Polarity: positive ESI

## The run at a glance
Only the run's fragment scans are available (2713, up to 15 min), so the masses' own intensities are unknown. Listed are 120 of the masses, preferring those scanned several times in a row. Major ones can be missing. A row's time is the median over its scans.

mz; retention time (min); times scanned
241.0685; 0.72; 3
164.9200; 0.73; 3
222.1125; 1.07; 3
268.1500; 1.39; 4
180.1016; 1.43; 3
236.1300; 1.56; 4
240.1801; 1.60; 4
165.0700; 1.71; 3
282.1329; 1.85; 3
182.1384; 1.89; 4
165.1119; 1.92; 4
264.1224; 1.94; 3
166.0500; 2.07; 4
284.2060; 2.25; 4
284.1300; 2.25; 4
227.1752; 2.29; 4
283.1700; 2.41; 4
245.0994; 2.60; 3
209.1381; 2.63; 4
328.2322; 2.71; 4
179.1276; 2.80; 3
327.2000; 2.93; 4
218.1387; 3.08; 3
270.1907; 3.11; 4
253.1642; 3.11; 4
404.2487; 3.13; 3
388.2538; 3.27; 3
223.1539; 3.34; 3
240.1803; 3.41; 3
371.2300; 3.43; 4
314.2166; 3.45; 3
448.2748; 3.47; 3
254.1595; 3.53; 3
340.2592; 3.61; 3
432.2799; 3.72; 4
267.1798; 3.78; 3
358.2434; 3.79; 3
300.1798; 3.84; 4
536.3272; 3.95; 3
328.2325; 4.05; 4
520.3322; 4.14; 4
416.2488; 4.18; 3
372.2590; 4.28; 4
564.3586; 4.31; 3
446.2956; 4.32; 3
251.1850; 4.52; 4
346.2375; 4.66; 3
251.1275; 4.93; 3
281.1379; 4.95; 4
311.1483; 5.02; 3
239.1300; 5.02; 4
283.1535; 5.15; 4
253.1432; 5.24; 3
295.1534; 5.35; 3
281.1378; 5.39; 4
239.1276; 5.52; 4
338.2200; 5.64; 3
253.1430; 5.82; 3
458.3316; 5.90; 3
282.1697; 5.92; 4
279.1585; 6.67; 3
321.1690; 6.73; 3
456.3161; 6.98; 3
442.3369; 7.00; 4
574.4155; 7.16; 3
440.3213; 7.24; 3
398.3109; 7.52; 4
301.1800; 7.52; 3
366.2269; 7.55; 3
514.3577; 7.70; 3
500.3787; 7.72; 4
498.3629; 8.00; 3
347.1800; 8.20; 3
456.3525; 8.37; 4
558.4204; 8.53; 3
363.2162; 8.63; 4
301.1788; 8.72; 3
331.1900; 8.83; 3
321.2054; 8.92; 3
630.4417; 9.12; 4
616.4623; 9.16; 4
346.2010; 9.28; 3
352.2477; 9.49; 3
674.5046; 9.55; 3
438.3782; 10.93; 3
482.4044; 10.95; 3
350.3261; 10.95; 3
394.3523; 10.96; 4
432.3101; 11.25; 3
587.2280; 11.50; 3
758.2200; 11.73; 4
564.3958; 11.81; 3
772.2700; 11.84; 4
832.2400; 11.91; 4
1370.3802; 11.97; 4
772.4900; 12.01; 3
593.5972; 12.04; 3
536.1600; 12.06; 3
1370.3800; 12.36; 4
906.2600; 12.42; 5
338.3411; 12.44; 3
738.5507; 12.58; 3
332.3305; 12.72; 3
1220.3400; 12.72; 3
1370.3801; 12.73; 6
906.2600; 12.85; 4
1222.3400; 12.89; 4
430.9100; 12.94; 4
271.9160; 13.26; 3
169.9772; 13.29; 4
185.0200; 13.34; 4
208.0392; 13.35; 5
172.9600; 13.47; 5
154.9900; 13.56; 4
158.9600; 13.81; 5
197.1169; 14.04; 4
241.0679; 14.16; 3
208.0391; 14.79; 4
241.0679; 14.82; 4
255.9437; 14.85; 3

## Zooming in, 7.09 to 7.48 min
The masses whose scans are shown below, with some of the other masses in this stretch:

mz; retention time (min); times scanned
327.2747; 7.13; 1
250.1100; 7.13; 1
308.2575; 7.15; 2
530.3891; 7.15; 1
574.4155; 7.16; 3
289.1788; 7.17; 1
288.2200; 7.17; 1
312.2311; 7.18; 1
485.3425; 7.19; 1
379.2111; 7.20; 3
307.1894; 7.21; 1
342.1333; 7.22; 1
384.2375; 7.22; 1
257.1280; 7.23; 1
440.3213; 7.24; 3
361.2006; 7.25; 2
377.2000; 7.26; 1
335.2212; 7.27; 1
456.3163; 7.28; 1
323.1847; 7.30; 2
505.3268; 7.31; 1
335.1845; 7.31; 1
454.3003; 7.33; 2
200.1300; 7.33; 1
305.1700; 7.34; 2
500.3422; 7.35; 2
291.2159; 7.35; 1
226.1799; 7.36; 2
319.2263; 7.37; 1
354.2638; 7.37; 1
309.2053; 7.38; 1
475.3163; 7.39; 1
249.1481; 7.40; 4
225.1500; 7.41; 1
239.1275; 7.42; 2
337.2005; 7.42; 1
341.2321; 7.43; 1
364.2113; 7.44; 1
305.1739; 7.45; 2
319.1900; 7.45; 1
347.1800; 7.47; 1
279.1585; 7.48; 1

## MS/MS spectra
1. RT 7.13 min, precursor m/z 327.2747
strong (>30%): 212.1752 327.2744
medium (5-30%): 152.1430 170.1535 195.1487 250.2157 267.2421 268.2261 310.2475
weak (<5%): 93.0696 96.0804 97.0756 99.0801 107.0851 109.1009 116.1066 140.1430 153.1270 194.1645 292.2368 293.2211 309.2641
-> Likely formula C17H34N4O2 ([M+H]+, ion C17H35N4O2+). (p = 0.98).
Peak assignments:
  96.0804 = C6H10N+
  97.0756 = C5H9N2+
  99.0801 = C6H11O+
  116.1066 = C6H14NO+
  140.1430 = C9H18N+
  152.1430 = C10H18N+
  153.1270 = C10H17O+
  170.1535 = C10H20NO+
  194.1645 = C11H20N3+
  195.1487 = C11H19N2O+
  212.1752 = C11H22N3O+
  250.2157 = C16H28NO+
  267.2421 = C16H31N2O+
  268.2261 = C16H30NO2+
  292.2368 = C17H30N3O+
  310.2475 = C17H32N3O2+
  327.2744 = precursor

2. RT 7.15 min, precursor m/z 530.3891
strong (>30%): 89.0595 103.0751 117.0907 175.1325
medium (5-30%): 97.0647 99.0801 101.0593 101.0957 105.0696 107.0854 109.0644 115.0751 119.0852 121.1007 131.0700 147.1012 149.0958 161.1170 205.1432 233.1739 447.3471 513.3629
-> Likely formula C25H52O10 ([M+NH4]+, ion C25H56NO10+). (p = 0.93). Class: Organooxygen compounds.
Peak assignments:
  89.0595 = C4H9O2+
  97.0647 = C6H9O+
  99.0801 = C6H11O+
  101.0593 = C5H9O2+
  101.0957 = C6H13O+
  103.0751 = C5H11O2+
  105.0696 = C8H9+
  107.0854 = C8H11+
  109.0644 = C7H9O+
  115.0751 = C6H11O2+
  117.0907 = C6H13O2+
  119.0852 = C9H11+
  131.0700 = C6H11O3+
  147.1012 = C7H15O3+
  149.0958 = C10H13O+
  161.1170 = C8H17O3+
  175.1325 = C9H19O3+
  205.1432 = C10H21O4+
  233.1739 = C12H25O4+
  513.3629 = C25H53O10+

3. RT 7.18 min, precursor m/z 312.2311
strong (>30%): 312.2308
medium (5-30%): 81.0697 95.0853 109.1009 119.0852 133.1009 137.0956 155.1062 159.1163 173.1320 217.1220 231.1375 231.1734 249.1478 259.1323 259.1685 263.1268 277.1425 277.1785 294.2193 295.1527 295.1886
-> Mass differences fit H2O to 294.2193. Low-mass fragments fit 173.1320 C13H17+, 137.0956 C9H13O+, 119.0852 C9H11+, 109.1009 C8H13+, 95.0853 C7H11+, 81.0697 C6H9+.

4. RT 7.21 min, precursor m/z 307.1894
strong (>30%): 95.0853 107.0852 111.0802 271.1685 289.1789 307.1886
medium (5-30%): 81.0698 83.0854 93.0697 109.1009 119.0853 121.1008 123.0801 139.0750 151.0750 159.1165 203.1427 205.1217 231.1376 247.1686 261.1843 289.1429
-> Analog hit: 12,15-dihydroxy-7-methyl-8-oxabicyclo[11.3.0]hexadeca-2,10-dien-9-one | CC1CCCC=CC2CC(O)CC2C(O)C=CC(=O)O1 | [M+H-H2O]+ | delta +44.0262 | +C2H4O. Ion formula C18H27O4+. The link is tentative.
Peak assignments:
  81.0698 = C6H9+
  83.0854 = C6H11+
  93.0697 = C7H9+
  95.0853 = C7H11+
  107.0852 = C8H11+
  109.1009 = C8H13+
  111.0802 = C7H11O+
  119.0853 = C9H11+
  123.0801 = C8H11O+
  139.0750 = C8H11O2+
  151.0750 = C9H11O2+
  203.1427 = C14H19O+
  261.1843 = C17H25O2+
  271.1685 = C18H23O2+
  289.1789 = C18H25O3+
  307.1886 = precursor

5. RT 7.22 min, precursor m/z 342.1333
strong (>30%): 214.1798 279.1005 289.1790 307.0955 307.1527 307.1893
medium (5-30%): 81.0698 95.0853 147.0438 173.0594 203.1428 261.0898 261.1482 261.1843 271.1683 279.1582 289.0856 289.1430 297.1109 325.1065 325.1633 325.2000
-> Likely formula C19H16O5 ([M+NH4]+, ion C19H20NO5+). (p = 0.92).
Peak assignments:
  81.0698 = C6H9+
  95.0853 = C7H11+
  147.0438 = C9H7O2+
  173.0594 = C11H9O2+
  261.0898 = C18H13O2+
  279.1005 = C18H15O3+
  289.0856 = C19H13O3+
  297.1109 = C18H17O4+
  307.0955 = C19H15O4+
  325.1065 = C19H17O5+

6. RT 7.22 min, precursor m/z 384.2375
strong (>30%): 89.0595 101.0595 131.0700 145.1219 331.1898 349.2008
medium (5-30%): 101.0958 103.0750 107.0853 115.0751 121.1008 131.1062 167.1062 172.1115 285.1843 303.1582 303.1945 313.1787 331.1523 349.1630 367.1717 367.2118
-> Likely formula C20H30O6 ([M+NH4]+, ion C20H34NO6+). (p = 0.99).
Peak assignments:
  89.0595 = C4H9O2+
  101.0595 = C5H9O2+
  101.0958 = C6H13O+
  103.0750 = C5H11O2+
  107.0853 = C8H11+
  115.0751 = C6H11O2+
  131.0700 = C6H11O3+
  131.1062 = C7H15O2+
  145.1219 = C8H17O2+
  167.1062 = C10H15O2+
  172.1115 = C12H14N+
  285.1843 = C19H25O2+
  303.1582 = C18H23O4+
  303.1945 = C19H27O3+
  313.1787 = C20H25O3+
  331.1898 = C20H27O4+
  349.2008 = C20H29O5+
  367.2118 = C20H31O6+

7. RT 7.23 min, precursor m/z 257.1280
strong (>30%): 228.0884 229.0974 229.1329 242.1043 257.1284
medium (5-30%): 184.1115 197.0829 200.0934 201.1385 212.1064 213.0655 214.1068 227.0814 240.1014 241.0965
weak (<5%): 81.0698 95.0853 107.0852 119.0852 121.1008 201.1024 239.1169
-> Ion formula C15H17N2O2+; adduct and structure open. (p = 1.00).
Peak assignments:
  81.0698 = C6H9+
  95.0853 = C7H11+
  107.0852 = C8H11+
  119.0852 = C9H11+
  184.1115 = C13H14N+
  197.0829 = C13H11NO+•
  200.0934 = C12H12N2O+•
  201.1024 = C12H13N2O+
  201.1385 = C13H17N2+
  212.1064 = C14H14NO+
  213.0655 = C12H9N2O2+
  227.0814 = C13H11N2O2+
  228.0884 = C13H12N2O2+•
  229.0974 = C13H13N2O2+
  229.1329 = C14H17N2O+
  239.1169 = C15H15N2O+
  240.1014 = C15H14NO2+
  241.0965 = C14H13N2O2+
  242.1043 = C14H14N2O2+•
  257.1284 = precursor

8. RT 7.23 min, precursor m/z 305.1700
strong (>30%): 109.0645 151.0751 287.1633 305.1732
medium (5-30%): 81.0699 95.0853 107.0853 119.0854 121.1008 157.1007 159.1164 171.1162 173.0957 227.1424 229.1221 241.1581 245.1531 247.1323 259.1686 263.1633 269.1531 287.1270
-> Reads as calcium adduct ion (CaC13H31NO2S+). (p = 0.53)

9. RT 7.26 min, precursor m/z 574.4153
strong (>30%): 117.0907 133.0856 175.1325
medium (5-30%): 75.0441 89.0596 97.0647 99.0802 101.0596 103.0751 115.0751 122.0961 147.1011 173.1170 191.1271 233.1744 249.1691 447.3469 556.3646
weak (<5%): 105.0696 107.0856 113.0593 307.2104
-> Likely formula C27H56O11 ([M+NH4]+, ion C27H60NO11+). (p = 0.96).
Structure candidates for C27H56O11 [M+NH4]+, most likely first:
  CC(CO)OCC(C)OCC(C)OCC(C)OCC(C)OCC(C)OCC(C)OCCOCCOCCO (in silico): 0.10
  something else: 0.90
Peak assignments:
  75.0441 = C3H7O2+
  89.0596 = C4H9O2+
  97.0647 = C6H9O+
  99.0802 = C6H11O+
  101.0596 = C5H9O2+
  103.0751 = C5H11O2+
  105.0696 = C8H9+
  107.0856 = C8H11+
  113.0593 = C6H9O2+
  115.0751 = C6H11O2+
  117.0907 = C6H13O2+
  147.1011 = C7H15O3+
  173.1170 = C9H17O3+
  175.1325 = C9H19O3+
  191.1271 = C9H19O4+
  233.1744 = C12H25O4+
  249.1691 = C12H25O5+
  307.2104 = C15H31O6+

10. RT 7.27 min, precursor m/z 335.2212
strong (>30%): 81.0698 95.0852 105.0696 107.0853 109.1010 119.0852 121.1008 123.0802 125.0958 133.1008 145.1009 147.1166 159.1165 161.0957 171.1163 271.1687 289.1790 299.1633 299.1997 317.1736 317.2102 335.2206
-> Ion formula C20H31O4+; adduct and structure open. (p = 1.00).
Peak assignments:
  81.0698 = C6H9+
  95.0852 = C7H11+
  105.0696 = C8H9+
  107.0853 = C8H11+
  109.1010 = C8H13+
  119.0852 = C9H11+
  123.0802 = C8H11O+
  125.0958 = C8H13O+
  147.1166 = C11H15+
  161.0957 = C11H13O+
  171.1163 = C13H15+
  271.1687 = C18H23O2+
  289.1790 = C18H25O3+
  299.1997 = C20H27O2+
  317.2102 = C20H29O3+
  335.2206 = precursor

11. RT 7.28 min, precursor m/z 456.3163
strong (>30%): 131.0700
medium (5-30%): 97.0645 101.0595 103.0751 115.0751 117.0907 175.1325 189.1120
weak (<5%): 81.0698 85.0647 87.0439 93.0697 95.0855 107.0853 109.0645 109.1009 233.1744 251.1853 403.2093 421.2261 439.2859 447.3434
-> Likely formula C21H42O9 ([M+NH4]+, ion C21H46NO9+). (p = 0.94). Class: Organooxygen compounds.
Structure candidates for C21H42O9 [M+NH4]+, most likely first:
  CC(O)COC(C)COC(C)COC(C)COC(C)COC(C)COC(C)C(=O)O (in silico): 0.19
  CC(O)COC(C)COC(C)COC(C)COC(C)COC(C)COCCC(=O)O: 0.08
  something else: 0.73
Peak assignments:
  87.0439 = C4H7O2+
  97.0645 = C6H9O+
  101.0595 = C5H9O2+
  103.0751 = C5H11O2+
  115.0751 = C6H11O2+
  117.0907 = C6H13O2+
  131.0700 = C6H11O3+
  175.1325 = C9H19O3+
  189.1120 = C9H17O4+

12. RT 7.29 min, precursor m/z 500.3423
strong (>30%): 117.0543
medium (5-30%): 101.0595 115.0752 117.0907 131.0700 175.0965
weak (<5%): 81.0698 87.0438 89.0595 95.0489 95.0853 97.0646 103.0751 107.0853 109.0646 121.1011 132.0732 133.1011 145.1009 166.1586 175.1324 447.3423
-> Likely formula C23H46O10 ([M+NH4]+, ion C23H50NO10+). (p = 0.88).
Structure candidates for C23H46O10 [M+NH4]+, most likely first:
  CC(O)COC(C)COC(C)COC(C)COC(C)COC(C)COC(C)COCC(=O)O (in silico): 0.12
  CC(CO)OCC(C)OCC(C)OCC(C)OCC(C)OCC(C)OCC(C)OCC(=O)O (in silico): 0.04
  CC(O)COC(C)COC(C)COC(C)COC(C)COC(C)COC(C)COC(=O)CO (in silico): 0.03
  something else: 0.81
Peak assignments:
  101.0595 = C5H9O2+
  103.0751 = C5H11O2+
  115.0752 = C6H11O2+
  117.0543 = C5H9O3+
  117.0907 = C6H13O2+
  131.0700 = C6H11O3+
  166.1586 = C11H20N+
  175.0965 = C8H15O4+
  175.1324 = C9H19O3+

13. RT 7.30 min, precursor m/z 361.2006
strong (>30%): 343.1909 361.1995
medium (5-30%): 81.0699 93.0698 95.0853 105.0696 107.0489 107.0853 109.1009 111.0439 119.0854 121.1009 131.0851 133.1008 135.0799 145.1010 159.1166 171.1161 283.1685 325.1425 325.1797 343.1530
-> Ion formula C21H29O5+; adduct and structure open. (p = 1.00).
Peak assignments:
  81.0699 = C6H9+
  93.0698 = C7H9+
  95.0853 = C7H11+
  105.0696 = C8H9+
  107.0489 = C7H7O+
  107.0853 = C8H11+
  109.1009 = C8H13+
  111.0439 = C6H7O2+
  119.0854 = C9H11+
  131.0851 = C10H11+
  135.0799 = C9H11O+
  171.1161 = C13H15+
  283.1685 = C19H23O2+
  325.1797 = C21H25O3+
  343.1909 = C21H27O4+
  361.1995 = precursor

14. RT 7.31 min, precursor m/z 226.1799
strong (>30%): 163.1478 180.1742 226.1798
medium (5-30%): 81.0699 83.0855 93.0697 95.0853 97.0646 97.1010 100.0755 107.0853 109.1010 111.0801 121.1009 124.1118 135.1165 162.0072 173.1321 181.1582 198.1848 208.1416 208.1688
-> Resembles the [M+H-H2O]+ spectrum of Brassylic acid (O=C(O)CCCCCCCCCCCC(=O)O, m/z 227.1642); the precursor differs by +HN -O. That gives C13H24NO2+. The link is tentative.
Peak assignments:
  81.0699 = C6H9+
  83.0855 = C6H11+
  93.0697 = C7H9+
  95.0853 = C7H11+
  97.0646 = C6H9O+
  97.1010 = C7H13+
  100.0755 = C5H10NO+
  107.0853 = C8H11+
  109.1010 = C8H13+
  111.0801 = C7H11O+
  124.1118 = C8H14N+
  135.1165 = C10H15+
  163.1478 = C12H19+
  173.1321 = C13H17+
  180.1742 = C12H22N+
  181.1582 = C12H21O+
  208.1688 = C13H22NO+
  226.1798 = precursor

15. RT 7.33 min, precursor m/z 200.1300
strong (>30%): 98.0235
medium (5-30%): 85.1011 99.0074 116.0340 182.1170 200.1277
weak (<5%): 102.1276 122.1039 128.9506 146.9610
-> Low-mass fragments fit 85.1011 C6H13+.

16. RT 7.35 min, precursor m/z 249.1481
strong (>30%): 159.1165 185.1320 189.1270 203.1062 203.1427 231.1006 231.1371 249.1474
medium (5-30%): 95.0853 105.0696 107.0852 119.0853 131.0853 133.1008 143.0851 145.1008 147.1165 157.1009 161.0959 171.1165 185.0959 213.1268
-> Likely formula C15H20O3 ([M+H]+, ion C15H21O3+). (p = 1.00).
Structure candidates for C15H20O3 [M+H]+, most likely first:
  parthenolide, C=C1C(=O)OC2C1CCC(C)=CCCC1(C)OC21: 0.32
  Damsin, C=C1C(=O)OC2C1CCC(C)C1CCC(=O)C12C: 0.07
  CC1(C)CC23C4CCC1C2CC(=O)C3(C)OC4=O: 0.03
  Tamaulipin A, C=C1C(=O)OC2C=C(C)CC(O)C=C(C)CCC12: 0.03
  deacetyllaurenobiolide, C=C1C(=O)OC2CC(C)=CCCC(C)=CC(O)C12: 0.03
  something else: 0.52
Peak assignments:
  95.0853 = C7H11+
  105.0696 = C8H9+
  107.0852 = C8H11+
  119.0853 = C9H11+
  131.0853 = C10H11+
  143.0851 = C11H11+
  147.1165 = C11H15+
  157.1009 = C12H13+
  161.0959 = C11H13O+
  171.1165 = C13H15+
  185.0959 = C13H13O+
  185.1320 = C14H17+
  189.1270 = C13H17O+
  203.1062 = C13H15O2+
  203.1427 = C14H19O+
  213.1268 = C15H17O+
  231.1371 = C15H19O2+
  249.1474 = precursor

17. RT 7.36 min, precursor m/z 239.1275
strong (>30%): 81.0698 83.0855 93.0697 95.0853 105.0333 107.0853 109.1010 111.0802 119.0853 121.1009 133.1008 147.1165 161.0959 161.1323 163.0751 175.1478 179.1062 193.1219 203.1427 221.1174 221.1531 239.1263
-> Ion formula C13H19O4+; adduct and structure open. (p = 1.00).
Peak assignments:
  81.0698 = C6H9+
  83.0855 = C6H11+
  93.0697 = C7H9+
  95.0853 = C7H11+
  105.0333 = C7H5O+
  107.0853 = C8H11+
  109.1010 = C8H13+
  111.0802 = C7H11O+
  119.0853 = C9H11+
  147.1165 = C11H15+
  161.0959 = C11H13O+
  161.1323 = C12H17+
  163.0751 = C10H11O2+
  179.1062 = C11H15O2+
  193.1219 = C12H17O2+
  221.1174 = C13H17O3+
  239.1263 = precursor

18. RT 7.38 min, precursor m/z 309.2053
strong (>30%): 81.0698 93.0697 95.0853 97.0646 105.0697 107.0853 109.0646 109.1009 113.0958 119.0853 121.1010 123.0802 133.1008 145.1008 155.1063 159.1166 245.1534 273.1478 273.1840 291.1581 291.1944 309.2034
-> Ion formula C18H29O4+; adduct and structure open. (p = 1.00).
Peak assignments:
  81.0698 = C6H9+
  93.0697 = C7H9+
  95.0853 = C7H11+
  97.0646 = C6H9O+
  105.0697 = C8H9+
  107.0853 = C8H11+
  109.0646 = C7H9O+
  109.1009 = C8H13+
  113.0958 = C7H13O+
  119.0853 = C9H11+
  123.0802 = C8H11O+
  155.1063 = C9H15O2+
  245.1534 = C16H21O2+
  273.1840 = C18H25O2+
  291.1944 = C18H27O3+
  309.2034 = precursor

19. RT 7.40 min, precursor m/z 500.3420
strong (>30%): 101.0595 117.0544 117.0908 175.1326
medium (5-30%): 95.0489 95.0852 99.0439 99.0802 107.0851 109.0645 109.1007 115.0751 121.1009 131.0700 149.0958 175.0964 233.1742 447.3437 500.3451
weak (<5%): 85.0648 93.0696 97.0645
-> Likely formula C23H46O10 ([M+NH4]+, ion C23H50NO10+). (p = 0.96).
Structure candidates for C23H46O10 [M+NH4]+, most likely first:
  CC(O)COC(C)COC(C)COC(C)COC(C)COC(C)COC(C)COCC(=O)O (in silico): 0.07
  CC(CO)OCC(C)OCC(C)OCC(C)OCC(C)OCC(C)OCC(C)OCC(=O)O (in silico): 0.04
  something else: 0.89
Peak assignments:
  85.0648 = C5H9O+
  93.0696 = C7H9+
  95.0489 = C6H7O+
  95.0852 = C7H11+
  97.0645 = C6H9O+
  99.0439 = C5H7O2+
  99.0802 = C6H11O+
  101.0595 = C5H9O2+
  107.0851 = C8H11+
  109.0645 = C7H9O+
  109.1007 = C8H13+
  115.0751 = C6H11O2+
  117.0544 = C5H9O3+
  117.0908 = C6H13O2+
  131.0700 = C6H11O3+
  149.0958 = C10H13O+
  175.0964 = C8H15O4+
  175.1326 = C9H19O3+
  233.1742 = C12H25O4+
  500.3451 = precursor

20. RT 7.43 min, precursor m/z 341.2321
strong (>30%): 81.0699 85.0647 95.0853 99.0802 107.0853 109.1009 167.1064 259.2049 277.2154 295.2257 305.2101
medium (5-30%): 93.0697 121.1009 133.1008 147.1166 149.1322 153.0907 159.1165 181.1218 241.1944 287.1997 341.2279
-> Ion formula C19H33O5+; adduct and structure open. (p = 0.97).
Peak assignments:
  81.0699 = C6H9+
  85.0647 = C5H9O+
  93.0697 = C7H9+
  95.0853 = C7H11+
  99.0802 = C6H11O+
  107.0853 = C8H11+
  109.1009 = C8H13+
  147.1166 = C11H15+
  149.1322 = C11H17+
  153.0907 = C9H13O2+
  167.1064 = C10H15O2+
  181.1218 = C11H17O2+
  241.1944 = C18H25+
  259.2049 = C18H27O+
  277.2154 = C18H29O2+
  287.1997 = C19H27O2+
  295.2257 = C18H31O3+
  305.2101 = C19H29O3+
  341.2279 = precursor

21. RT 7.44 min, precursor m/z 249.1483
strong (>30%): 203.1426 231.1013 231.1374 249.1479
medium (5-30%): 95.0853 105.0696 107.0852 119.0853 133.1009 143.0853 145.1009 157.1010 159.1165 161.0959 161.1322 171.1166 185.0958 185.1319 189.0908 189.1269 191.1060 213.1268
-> Likely formula C15H20O3 ([M+H]+, ion C15H21O3+). (p = 0.81). Class: Prenol lipids.
Peak assignments:
  95.0853 = C7H11+
  105.0696 = C8H9+
  107.0852 = C8H11+
  119.0853 = C9H11+
  143.0853 = C11H11+
  157.1010 = C12H13+
  161.0959 = C11H13O+
  161.1322 = C12H17+
  171.1166 = C13H15+
  185.0958 = C13H13O+
  185.1319 = C14H17+
  189.0908 = C12H13O2+
  189.1269 = C13H17O+
  191.1060 = C12H15O2+
  203.1426 = C14H19O+
  213.1268 = C15H17O+
  231.1374 = C15H19O2+
  249.1479 = precursor

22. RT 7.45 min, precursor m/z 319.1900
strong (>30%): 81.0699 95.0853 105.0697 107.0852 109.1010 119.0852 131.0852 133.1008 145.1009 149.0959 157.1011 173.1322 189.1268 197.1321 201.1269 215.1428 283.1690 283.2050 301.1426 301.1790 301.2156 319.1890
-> Ion formula C19H27O4+; adduct and structure open. (p = 1.00).
Peak assignments:
  81.0699 = C6H9+
  95.0853 = C7H11+
  105.0697 = C8H9+
  107.0852 = C8H11+
  109.1010 = C8H13+
  119.0852 = C9H11+
  131.0852 = C10H11+
  149.0959 = C10H13O+
  157.1011 = C12H13+
  173.1322 = C13H17+
  189.1268 = C13H17O+
  197.1321 = C15H17+
  201.1269 = C14H17O+
  215.1428 = C15H19O+
  283.1690 = C19H23O2+
  301.1790 = C19H25O3+
  319.1890 = precursor

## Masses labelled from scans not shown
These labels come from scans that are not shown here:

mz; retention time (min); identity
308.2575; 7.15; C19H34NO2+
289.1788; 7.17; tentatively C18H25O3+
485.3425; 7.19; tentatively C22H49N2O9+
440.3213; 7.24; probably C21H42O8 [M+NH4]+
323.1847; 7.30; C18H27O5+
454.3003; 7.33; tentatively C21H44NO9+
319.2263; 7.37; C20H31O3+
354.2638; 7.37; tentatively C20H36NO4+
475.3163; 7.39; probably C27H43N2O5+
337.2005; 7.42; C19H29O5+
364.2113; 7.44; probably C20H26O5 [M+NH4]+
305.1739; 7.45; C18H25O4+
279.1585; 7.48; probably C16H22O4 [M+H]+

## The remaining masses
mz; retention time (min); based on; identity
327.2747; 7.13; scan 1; probably C17H34N4O2 [M+H]+
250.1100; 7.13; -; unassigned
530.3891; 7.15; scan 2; probably C25H52O10 [M+NH4]+, in a PEG-type series, so probably a contaminant
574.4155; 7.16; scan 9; probably C27H56O11 [M+NH4]+, in a PEG-type series, so probably a contaminant
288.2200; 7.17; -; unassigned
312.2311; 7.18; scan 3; unassigned
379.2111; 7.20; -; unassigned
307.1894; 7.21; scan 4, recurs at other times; C18H27O4+ (perhaps background, or a peak's tail)
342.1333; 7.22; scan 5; probably C19H16O5 [M+NH4]+
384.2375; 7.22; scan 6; probably C20H30O6 [M+NH4]+
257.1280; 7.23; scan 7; C15H17N2O2+
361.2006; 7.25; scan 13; C21H29O5+
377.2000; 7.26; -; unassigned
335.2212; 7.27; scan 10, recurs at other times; C20H31O4+ (perhaps background, or a peak's tail)
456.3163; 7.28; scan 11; probably C21H42O9 [M+NH4]+
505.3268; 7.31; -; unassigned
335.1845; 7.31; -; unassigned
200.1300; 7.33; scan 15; unassigned
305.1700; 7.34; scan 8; probably a calcium adduct ion
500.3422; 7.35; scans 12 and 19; probably C23H46O10 [M+NH4]+
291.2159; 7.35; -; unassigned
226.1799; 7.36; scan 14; C13H24NO2+
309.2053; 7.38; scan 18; C18H29O4+
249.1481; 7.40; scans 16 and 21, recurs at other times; probably C15H20O3 [M+H]+ (perhaps background, or a peak's tail)
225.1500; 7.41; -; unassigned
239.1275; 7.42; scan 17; C13H19O4+
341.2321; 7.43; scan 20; C19H33O5+
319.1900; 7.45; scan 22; C19H27O4+
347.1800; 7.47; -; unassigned